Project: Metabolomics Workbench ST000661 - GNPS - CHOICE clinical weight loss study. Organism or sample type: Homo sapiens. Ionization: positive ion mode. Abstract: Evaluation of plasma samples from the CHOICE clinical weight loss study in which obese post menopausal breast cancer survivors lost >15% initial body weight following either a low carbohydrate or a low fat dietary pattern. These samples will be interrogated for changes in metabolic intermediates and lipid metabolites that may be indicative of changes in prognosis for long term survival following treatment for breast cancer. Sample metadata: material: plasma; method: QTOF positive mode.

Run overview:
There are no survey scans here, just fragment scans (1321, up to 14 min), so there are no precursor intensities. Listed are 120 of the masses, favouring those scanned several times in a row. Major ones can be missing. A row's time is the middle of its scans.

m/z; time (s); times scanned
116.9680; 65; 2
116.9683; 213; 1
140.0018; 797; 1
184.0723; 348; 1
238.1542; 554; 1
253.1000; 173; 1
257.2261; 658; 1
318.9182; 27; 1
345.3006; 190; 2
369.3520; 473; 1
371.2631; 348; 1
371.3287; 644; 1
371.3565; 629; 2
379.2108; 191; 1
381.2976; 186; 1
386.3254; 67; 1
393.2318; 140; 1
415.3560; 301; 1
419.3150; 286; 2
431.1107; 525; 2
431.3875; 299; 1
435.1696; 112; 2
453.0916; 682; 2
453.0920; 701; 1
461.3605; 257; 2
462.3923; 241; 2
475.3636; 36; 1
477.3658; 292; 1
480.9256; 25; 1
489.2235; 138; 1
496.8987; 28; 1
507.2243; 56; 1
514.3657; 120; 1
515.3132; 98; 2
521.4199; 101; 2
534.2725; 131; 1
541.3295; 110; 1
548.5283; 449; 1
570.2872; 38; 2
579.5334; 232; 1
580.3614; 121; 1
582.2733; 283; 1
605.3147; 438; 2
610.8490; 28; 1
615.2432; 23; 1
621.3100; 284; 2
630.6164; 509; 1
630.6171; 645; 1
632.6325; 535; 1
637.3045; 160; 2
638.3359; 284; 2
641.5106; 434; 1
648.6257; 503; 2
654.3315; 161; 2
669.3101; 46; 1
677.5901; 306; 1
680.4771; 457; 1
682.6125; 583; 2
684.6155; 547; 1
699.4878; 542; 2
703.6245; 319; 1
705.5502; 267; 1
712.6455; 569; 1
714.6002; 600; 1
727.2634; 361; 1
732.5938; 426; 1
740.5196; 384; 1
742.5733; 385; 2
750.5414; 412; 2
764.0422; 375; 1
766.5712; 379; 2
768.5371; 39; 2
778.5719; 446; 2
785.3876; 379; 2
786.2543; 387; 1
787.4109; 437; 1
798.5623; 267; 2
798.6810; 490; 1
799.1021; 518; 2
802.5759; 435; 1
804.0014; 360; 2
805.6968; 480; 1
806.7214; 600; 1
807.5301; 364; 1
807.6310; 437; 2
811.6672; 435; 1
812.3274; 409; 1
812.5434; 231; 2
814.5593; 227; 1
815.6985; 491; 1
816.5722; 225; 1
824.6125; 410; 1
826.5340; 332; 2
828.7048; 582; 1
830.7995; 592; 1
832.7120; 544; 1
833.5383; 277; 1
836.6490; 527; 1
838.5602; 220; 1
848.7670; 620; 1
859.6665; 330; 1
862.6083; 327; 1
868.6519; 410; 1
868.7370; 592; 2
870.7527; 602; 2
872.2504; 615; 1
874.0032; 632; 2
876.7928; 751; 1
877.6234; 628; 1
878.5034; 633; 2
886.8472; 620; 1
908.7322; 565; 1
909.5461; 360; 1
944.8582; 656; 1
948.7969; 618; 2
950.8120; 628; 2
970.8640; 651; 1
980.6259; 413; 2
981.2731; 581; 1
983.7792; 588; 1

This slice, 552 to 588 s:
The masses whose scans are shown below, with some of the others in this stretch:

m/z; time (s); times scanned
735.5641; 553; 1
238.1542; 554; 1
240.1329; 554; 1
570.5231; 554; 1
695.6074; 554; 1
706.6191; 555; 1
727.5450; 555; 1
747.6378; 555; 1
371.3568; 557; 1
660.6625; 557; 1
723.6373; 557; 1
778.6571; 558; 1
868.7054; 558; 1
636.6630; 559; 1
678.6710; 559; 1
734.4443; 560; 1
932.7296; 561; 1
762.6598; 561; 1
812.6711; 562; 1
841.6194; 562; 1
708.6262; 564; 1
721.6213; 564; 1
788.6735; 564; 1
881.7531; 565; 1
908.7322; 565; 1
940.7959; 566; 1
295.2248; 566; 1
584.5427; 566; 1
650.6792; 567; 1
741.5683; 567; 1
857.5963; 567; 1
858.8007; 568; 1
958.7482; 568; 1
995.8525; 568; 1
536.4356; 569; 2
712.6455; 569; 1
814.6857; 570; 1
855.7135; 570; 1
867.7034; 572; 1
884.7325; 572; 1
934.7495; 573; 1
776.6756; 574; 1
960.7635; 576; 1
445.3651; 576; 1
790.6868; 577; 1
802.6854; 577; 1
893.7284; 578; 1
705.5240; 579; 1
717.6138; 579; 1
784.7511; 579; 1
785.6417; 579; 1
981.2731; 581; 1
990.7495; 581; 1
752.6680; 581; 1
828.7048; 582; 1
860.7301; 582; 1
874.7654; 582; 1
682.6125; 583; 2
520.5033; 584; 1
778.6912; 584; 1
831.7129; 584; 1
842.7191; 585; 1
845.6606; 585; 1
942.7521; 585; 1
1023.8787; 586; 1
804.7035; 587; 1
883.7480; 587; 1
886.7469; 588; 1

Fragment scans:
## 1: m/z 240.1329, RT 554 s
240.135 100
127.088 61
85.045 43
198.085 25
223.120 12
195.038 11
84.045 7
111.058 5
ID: Low-mass fragments fit 127.088 C6H11N2O+, 84.045 C4H6NO+. No confident formula. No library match.

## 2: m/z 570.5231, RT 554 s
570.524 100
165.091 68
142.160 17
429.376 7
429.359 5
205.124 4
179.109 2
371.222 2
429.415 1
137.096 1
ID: Composition C38H68NO2+; not identified further.
Peaks:
  570.524 = C38H68NO2+ precursor
  429.376 = C29H49O2+
  205.124 = C13H17O2+
  165.091 = C10H13O2+

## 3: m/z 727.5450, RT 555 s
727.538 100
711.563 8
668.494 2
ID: Best ion formula, uncertain: C47H76KO3+. This ion alone may not settle the call.

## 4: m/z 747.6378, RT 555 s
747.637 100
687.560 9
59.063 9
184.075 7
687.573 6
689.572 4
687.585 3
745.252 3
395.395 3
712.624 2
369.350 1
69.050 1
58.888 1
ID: [M+H]+ of SM 37:0;O2, C42H87N2O6P (rule-based lipid annotation). Only the total of carbons and double bonds is known.
Peaks:
  747.637 = C42H88N2O6P+ precursor
  687.585 = C39H80N2O5P+ (loss of C3H8O)
  687.573 = C40H80O6P+ (loss of C2H8N2)
  184.075 = C12H10NO+

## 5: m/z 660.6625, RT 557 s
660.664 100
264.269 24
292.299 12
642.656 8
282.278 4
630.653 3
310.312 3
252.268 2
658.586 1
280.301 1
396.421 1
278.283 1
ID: Composition C44H86NO2+; not identified further. Class: Sphingolipids.
Peaks:
  660.664 = C44H86NO2+ precursor
  642.656 = C44H84NO+ (loss of H2O)
  630.653 = C43H84NO+ (loss of CH2O)
  310.312 = C20H40NO+
  292.299 = C20H38N+
  282.278 = C18H36NO+
  280.301 = C19H38N+
  264.269 = C18H34N+
  252.268 = C17H34N+

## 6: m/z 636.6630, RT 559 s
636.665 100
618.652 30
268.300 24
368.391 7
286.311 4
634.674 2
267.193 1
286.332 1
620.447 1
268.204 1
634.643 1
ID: Tentatively N-[(2S,3R)-3-hydroxyoctadecan-2-yl]tetracosanamide, CCCCCCCCCCCCCCCCCCCCCCCC(=O)NC(C)C(O)CCCCCCCCCCCCCCC or a related isomer (C42H85NO2, [M+H]+).
Peaks:
  636.665 = C42H86NO2+ precursor
  618.652 = C42H84NO+ (loss of H2O)
  368.391 = C24H50NO+
  286.311 = C18H40NO+
  268.300 = C18H38N+

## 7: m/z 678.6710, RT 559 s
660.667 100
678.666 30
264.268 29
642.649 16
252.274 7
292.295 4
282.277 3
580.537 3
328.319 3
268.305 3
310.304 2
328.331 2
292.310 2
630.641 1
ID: Losses from the precursor: H2O to 660.667. Candidate ion formulas, none certain: C44H88NO3+, score 0.58. Under C44H88NO3+: fragment formulas: 660.667 C44H86NO2+, 264.268 C18H34N+. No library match.

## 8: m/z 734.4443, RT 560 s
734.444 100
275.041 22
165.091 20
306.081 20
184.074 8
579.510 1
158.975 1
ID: Candidate ion formulas, none certain: C40H64NO11+, score 0.29. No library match.

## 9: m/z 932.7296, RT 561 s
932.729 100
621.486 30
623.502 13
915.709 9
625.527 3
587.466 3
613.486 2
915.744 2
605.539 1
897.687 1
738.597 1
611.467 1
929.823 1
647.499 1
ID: Best ion formula, uncertain: C59H98NO7+.
Peaks:
  932.729 = C59H98NO7+ precursor
  915.709 = C59H95O7+ (loss of NH3)
  623.502 = C41H67O4+
  621.486 = C41H65O4+
  613.486 = C39H65O5+
  611.467 = C39H63O5+
  587.466 = C37H63O5+

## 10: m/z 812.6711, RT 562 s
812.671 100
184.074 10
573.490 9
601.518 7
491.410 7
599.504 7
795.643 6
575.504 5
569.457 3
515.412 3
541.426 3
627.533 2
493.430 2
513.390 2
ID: The ion is best explained as C51H90NO6+.
Peaks:
  812.671 = C51H90NO6+ precursor
  627.533 = C41H71O4+
  601.518 = C39H69O4+
  599.504 = C39H67O4+
  575.504 = C37H67O4+
  573.490 = C37H65O4+
  569.457 = C37H61O4+
  541.426 = C35H57O4+
  515.412 = C33H55O4+
  493.430 = C34H55NO+•
  491.410 = C31H55O4+

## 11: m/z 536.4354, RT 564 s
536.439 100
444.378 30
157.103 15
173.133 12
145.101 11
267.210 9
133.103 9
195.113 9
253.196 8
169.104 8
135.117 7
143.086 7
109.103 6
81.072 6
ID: Low-mass fragments fit 173.133 C13H17+, 145.101 C11H13+, 143.086 C11H11+, 135.117 C10H15+. No confident formula. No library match.

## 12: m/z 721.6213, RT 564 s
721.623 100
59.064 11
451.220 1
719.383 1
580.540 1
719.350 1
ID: Best ion formula, uncertain: C47H81N2O3+. This ion alone may not settle the call.

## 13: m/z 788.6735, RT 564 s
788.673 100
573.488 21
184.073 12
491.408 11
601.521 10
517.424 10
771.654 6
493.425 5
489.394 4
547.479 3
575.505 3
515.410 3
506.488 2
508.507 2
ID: [M+NH4]+ of TG 46:4, C49H86O6 (rule-based lipid annotation).
Peaks:
  788.673 = C49H90NO6+ precursor
  771.654 = C49H87O6+ (loss of NH3)
  601.521 = C39H69O4+
  575.505 = C37H67O4+
  573.488 = C37H65O4+
  517.424 = C33H57O4+
  515.410 = C33H55O4+
  508.507 = C33H66NO2+
  506.488 = C37H62+•
  493.425 = C31H57O4+
  491.408 = C31H55O4+
  489.394 = C31H53O4+

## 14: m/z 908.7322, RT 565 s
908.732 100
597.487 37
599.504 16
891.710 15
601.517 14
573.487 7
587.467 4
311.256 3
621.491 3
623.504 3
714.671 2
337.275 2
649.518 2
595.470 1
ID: C57H98NO7+; most likely C57H94O7 as [M+NH4]+. No structure assigned. Class: Glycerolipids.
Peaks:
  908.732 = C57H98NO7+ precursor
  891.710 = C57H95O7+ (loss of NH3)
  649.518 = C43H69O4+
  623.504 = C41H67O4+
  621.491 = C41H65O4+
  601.517 = C39H69O4+
  599.504 = C39H67O4+
  597.487 = C39H65O4+
  587.467 = C37H63O5+
  573.487 = C37H65O4+
  337.275 = C21H37O3+

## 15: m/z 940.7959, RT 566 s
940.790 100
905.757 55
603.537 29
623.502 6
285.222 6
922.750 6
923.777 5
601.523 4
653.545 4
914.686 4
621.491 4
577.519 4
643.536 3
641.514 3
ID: Best ion formula, uncertain: C59H106NO7+.
Peaks:
  940.790 = C59H106NO7+ precursor
  923.777 = C59H103O7+ (loss of NH3)
  905.757 = C59H101O6+ (loss of H2O + NH3)
  641.514 = C41H69O5+
  623.502 = C41H67O4+
  603.537 = C39H71O4+
  601.523 = C39H69O4+
  577.519 = C37H69O4+
  285.222 = C20H29O+

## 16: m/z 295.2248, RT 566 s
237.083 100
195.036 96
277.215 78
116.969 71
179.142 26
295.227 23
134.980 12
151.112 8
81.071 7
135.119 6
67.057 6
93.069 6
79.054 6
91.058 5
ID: Best ion formula, uncertain: C18H31O3+. This ion alone may not settle the call. Some main peaks are unassigned, so the spectrum may be mixed.

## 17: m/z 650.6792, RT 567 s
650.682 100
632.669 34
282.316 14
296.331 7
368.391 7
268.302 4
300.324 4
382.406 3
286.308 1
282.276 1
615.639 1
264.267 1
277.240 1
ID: C43H88NO2+; most likely C43H87NO2 as [M+H]+. No structure assigned. Class: Sphingolipids.
Peaks:
  650.682 = C43H88NO2+ precursor
  632.669 = C43H86NO+ (loss of H2O)
  382.406 = C25H52NO+
  368.391 = C24H50NO+
  296.331 = C20H42N+
  282.316 = C19H40N+
  268.302 = C18H38N+
Structure candidates for C43H87NO2 [M+H]+, most likely first:
  CCCCCCCCCCCCCCCCCCCCCCCC(=O)NC(CC)C(O)CCCCCCCCCCCCCCC (in silico), p=0.08
  CCCCCCCCCCCCCCCCCCCCCCCC(=O)NC(C)C(O)CCCCCCCCCCCCCCCC (in silico), p=0.07
  other, p=0.85

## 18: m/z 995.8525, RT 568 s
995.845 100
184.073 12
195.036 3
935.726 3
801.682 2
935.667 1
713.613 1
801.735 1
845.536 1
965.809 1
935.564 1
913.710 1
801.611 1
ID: Tentatively CCCCCCCCC=CCCCCCCCCCCCC(=O)NC(COP(=O)(O)OCC[N+](C)(C)C)C(C=CCCCCCCCCCCCCC)OC(=O)CCCCCCCCCCCCC or a related isomer (C59H116N2O7P, [M]+). A better scan would help confirm this.
Peaks:
  995.845 = C59H116N2O7P+ precursor
  965.809 = C57H110N2O7P+ (loss of C2H6)
  801.682 = C46H94N2O6P+
  184.073 = C5H15NO4P+

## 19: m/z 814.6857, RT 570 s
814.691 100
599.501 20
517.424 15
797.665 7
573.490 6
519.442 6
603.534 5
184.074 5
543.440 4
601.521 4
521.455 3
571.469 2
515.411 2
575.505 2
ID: Level 3: TG 48:5 | C51H88O6 | [M+NH4]+.
Peaks:
  814.691 = C51H92NO6+ precursor
  797.665 = C51H89O6+ (loss of NH3)
  603.534 = C39H71O4+
  601.521 = C39H69O4+
  599.501 = C39H67O4+
  575.505 = C37H67O4+
  573.490 = C37H65O4+
  571.469 = C37H63O4+
  543.440 = C35H59O4+
  521.455 = C33H61O4+
  519.442 = C33H59O4+
  517.424 = C33H57O4+
  515.411 = C33H55O4+

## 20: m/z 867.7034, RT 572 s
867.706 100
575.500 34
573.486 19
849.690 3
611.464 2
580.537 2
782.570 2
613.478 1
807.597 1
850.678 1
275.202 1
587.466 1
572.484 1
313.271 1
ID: Best ion formula, uncertain: C55H95O7+.
Peaks:
  867.706 = C55H95O7+ precursor
  611.464 = C39H63O5+
  575.500 = C37H67O4+
  573.486 = C37H65O4+

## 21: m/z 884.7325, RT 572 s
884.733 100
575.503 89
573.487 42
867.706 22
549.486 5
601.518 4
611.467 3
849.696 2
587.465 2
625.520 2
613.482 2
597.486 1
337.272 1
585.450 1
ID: Best ion formula, uncertain: C55H98NO7+.
Peaks:
  884.733 = C55H98NO7+ precursor
  867.706 = C55H95O7+ (loss of NH3)
  601.518 = C39H69O4+
  575.503 = C37H67O4+
  573.487 = C37H65O4+
  549.486 = C35H65O4+

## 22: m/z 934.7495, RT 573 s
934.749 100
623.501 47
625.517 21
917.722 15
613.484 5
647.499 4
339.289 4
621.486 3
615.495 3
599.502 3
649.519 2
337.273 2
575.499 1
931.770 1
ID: C59H100NO7+; most likely C59H96O7 as [M+NH4]+. No structure assigned.
Peaks:
  934.749 = C59H100NO7+ precursor
  917.722 = C59H97O7+ (loss of NH3)
  649.519 = C43H69O4+
  625.517 = C41H69O4+
  623.501 = C41H67O4+
  621.486 = C41H65O4+
  615.495 = C39H67O5+
  613.484 = C39H65O5+
  599.502 = C39H67O4+
  339.289 = C21H39O3+
  337.273 = C21H37O3+

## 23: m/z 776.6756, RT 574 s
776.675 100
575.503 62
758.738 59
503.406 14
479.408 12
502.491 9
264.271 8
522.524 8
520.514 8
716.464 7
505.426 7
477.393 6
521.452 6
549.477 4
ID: [M+NH4]+ of TG 45:3, C48H86O6 (rule-based lipid annotation).
Peaks:
  776.675 = C48H90NO6+ precursor
  575.503 = C37H67O4+
  522.524 = C34H68NO2+
  505.426 = C32H57O4+
  479.408 = C30H55O4+
  477.393 = C30H53O4+

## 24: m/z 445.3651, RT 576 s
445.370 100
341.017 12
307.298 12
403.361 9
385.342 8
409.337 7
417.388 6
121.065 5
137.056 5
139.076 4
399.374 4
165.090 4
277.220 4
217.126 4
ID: Composition C29H49O3+; not identified further. A better scan would help confirm this.

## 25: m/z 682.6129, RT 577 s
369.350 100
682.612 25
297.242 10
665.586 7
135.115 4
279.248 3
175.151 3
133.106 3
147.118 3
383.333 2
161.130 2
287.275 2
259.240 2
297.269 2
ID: Lipid CE 18:2;O (C45H76O3, [M+NH4]+); chains and positions are not fixed.
Peaks:
  682.612 = C45H80NO3+ precursor
  665.586 = C45H77O3+ (loss of NH3)
  369.350 = C27H45+
  297.242 = C18H33O3+

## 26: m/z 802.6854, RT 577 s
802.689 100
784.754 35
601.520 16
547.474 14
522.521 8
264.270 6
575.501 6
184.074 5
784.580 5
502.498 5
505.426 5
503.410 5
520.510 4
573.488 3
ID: triacylglycerol; TG 47:4; C50H88O6; [M+NH4]+.
Peaks:
  802.689 = C50H92NO6+ precursor
  601.520 = C39H69O4+
  575.501 = C37H67O4+
  573.488 = C37H65O4+
  547.474 = C35H63O4+
  520.510 = C34H66NO2+
  505.426 = C32H57O4+
  503.410 = C32H55O4+
  502.498 = C34H64NO+
  264.270 = C18H34N+

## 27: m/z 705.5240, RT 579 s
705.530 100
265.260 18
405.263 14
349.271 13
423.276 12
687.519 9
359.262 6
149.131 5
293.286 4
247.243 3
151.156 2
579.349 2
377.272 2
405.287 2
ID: Best ion formula, uncertain: C42H73O8+. A better scan would help confirm this.

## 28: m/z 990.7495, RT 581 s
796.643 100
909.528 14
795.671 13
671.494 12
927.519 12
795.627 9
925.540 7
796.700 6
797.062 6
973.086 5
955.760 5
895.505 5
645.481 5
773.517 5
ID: Best ion formula, uncertain: C65H100NO6+. A better scan would help confirm this.
Peaks:
  796.700 = C55H90NO2+
  795.671 = C55H87O3+
  795.627 = C54H83O4+
  671.494 = C44H65NO4+•

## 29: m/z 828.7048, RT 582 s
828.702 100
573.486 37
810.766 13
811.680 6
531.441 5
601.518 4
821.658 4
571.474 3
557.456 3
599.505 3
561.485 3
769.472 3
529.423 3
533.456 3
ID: [M+NH4]+ of TG 49:5, C52H90O6 (rule-based lipid annotation). Only the total of carbons and double bonds is known.
Peaks:
  828.702 = C52H94NO6+ precursor
  811.680 = C52H91O6+ (loss of NH3)
  601.518 = C39H69O4+
  599.505 = C39H67O4+
  573.486 = C37H65O4+
  571.474 = C37H63O4+
  561.485 = C36H65O4+
  557.456 = C36H61O4+
  533.456 = C34H61O4+
  531.441 = C34H59O4+
  529.423 = C34H57O4+

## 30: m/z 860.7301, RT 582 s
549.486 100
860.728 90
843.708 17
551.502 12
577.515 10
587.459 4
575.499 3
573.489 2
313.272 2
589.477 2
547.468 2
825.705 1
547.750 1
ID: C53H98NO7+; most likely C53H94O7 as [M+NH4]+. No structure assigned.
Peaks:
  860.728 = C53H98NO7+ precursor
  843.708 = C53H95O7+ (loss of NH3)
  551.502 = C35H67O4+
  549.486 = C35H65O4+

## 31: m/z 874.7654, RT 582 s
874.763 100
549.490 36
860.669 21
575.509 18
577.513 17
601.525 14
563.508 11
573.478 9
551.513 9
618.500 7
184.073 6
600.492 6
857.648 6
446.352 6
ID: Best ion formula, uncertain: C58H100NO4+. This ion alone may not settle the call.
Peaks:
  874.763 = C58H100NO4+ precursor
  618.500 = C42H66O3+•
  601.525 = C42H67NO+•
  600.492 = C42H64O2+•
  575.509 = C40H65NO+•
  573.478 = C36H63NO4+•
  549.490 = C35H65O4+
  446.352 = C32H46O+•

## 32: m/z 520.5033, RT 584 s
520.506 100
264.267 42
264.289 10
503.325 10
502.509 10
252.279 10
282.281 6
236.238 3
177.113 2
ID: C34H66NO2+; most likely C34H67NO3 as [M+H-H2O]+. No structure assigned. Class: Sphingolipids. A better scan would help confirm this.
Peaks:
  520.506 = C34H66NO2+ precursor
  282.281 = C18H36NO+
  264.267 = C18H34N+
  236.238 = C16H30N+

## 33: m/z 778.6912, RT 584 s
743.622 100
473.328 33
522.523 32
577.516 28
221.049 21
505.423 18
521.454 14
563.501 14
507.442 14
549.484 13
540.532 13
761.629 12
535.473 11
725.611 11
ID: Composition C48H92NO6+; not identified further.

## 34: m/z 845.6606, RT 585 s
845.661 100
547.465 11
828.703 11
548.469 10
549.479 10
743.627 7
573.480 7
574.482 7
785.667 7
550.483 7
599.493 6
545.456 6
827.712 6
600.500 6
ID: Best ion formula, uncertain: C53H90NaO6+. This ion alone may not settle the call.

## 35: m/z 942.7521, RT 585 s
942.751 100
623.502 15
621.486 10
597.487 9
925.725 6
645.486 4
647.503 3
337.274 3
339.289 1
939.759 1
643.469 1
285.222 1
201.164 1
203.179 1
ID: Level 3: TG 58:11 | C61H96O6 | [M+NH4]+.
Peaks:
  942.751 = C61H100NO6+ precursor
  925.725 = C61H97O6+ (loss of NH3)
  647.503 = C43H67O4+
  645.486 = C43H65O4+
  643.469 = C43H63O4+
  623.502 = C41H67O4+
  621.486 = C41H65O4+
  597.487 = C39H65O4+
  339.289 = C21H39O3+
  337.274 = C21H37O3+
  285.222 = C20H29O+
  203.179 = C15H23+
  201.164 = C15H21+

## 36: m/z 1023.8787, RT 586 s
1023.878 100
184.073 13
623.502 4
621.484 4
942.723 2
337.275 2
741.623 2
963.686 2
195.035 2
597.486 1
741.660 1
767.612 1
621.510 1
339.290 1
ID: Best ion formula, uncertain: C61H120N2O7P+.
Peaks:
  1023.878 = C61H120N2O7P+ precursor
  767.612 = C44H84N2O6P+
  741.623 = C43H86N2O5P+
  339.290 = C21H39O3+
  184.073 = C5H15NO4P+

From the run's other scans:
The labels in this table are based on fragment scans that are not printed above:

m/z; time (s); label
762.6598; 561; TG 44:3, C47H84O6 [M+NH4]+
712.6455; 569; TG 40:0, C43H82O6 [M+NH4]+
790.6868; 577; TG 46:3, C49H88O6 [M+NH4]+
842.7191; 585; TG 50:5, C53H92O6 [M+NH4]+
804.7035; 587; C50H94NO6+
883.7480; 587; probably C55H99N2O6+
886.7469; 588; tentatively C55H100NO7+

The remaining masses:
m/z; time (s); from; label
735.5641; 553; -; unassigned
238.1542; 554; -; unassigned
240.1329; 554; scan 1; unassigned
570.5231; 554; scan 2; C38H68NO2+
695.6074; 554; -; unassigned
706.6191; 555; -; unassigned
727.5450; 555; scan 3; tentatively C47H76KO3+
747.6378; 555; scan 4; SM 37:0;O2, C42H87N2O6P [M+H]+
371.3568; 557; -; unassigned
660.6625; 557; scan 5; C44H86NO2+
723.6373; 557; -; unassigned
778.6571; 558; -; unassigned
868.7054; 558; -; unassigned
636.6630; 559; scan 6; tentatively N-[(2S,3R)-3-hydroxyoctadecan-2-yl]tetracosanamide or an isomer, C42H85NO2 [M+H]+
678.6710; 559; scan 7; unassigned
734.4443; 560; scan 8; unassigned
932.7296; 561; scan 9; tentatively C59H98NO7+
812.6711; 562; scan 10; C51H90NO6+
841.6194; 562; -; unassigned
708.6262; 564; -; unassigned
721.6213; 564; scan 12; tentatively C47H81N2O3+
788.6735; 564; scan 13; TG 46:4, C49H86O6 [M+NH4]+
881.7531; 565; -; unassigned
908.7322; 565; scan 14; probably C57H94O7 [M+NH4]+
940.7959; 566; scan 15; tentatively C59H106NO7+
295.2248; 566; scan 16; tentatively C18H31O3+ (the spectrum may be mixed)
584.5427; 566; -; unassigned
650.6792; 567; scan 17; probably C43H87NO2 [M+H]+
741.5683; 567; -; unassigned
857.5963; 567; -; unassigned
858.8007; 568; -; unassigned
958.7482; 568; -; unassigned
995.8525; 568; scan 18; tentatively CCCCCCCCC=CCCCCCCCCCCCC(=O)NC(COP(=O)(O)OCC[N+](C)(C)C)C(C=CCCCCCCCCCCCCC)OC(=O)CCCCCCCCCCCCC or an isomer, C59H116N2O7P [M]+
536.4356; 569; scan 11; unassigned
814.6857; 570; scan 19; TG 48:5, C51H88O6 [M+NH4]+
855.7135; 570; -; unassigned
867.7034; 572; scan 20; tentatively C55H95O7+
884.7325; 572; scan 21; tentatively C55H98NO7+
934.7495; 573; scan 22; probably C59H96O7 [M+NH4]+
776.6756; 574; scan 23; TG 45:3, C48H86O6 [M+NH4]+
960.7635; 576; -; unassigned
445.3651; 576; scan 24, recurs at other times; probably C29H49O3+ (perhaps background, or a peak's tail)
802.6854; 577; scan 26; TG 47:4, C50H88O6 [M+NH4]+
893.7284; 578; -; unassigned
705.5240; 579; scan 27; tentatively C42H73O8+
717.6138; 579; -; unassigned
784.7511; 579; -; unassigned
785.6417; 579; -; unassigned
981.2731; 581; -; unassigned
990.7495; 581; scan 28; tentatively C65H100NO6+
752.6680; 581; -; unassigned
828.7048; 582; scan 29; TG 49:5, C52H90O6 [M+NH4]+
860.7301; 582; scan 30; probably C53H94O7 [M+NH4]+
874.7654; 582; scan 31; tentatively C58H100NO4+
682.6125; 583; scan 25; CE 18:2;O, C45H76O3 [M+NH4]+
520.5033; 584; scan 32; probably C34H67NO3 [M+H-H2O]+
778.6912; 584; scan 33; probably C48H92NO6+
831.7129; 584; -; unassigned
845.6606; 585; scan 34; tentatively C53H90NaO6+
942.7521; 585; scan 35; TG 58:11, C61H96O6 [M+NH4]+
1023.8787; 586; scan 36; tentatively C61H120N2O7P+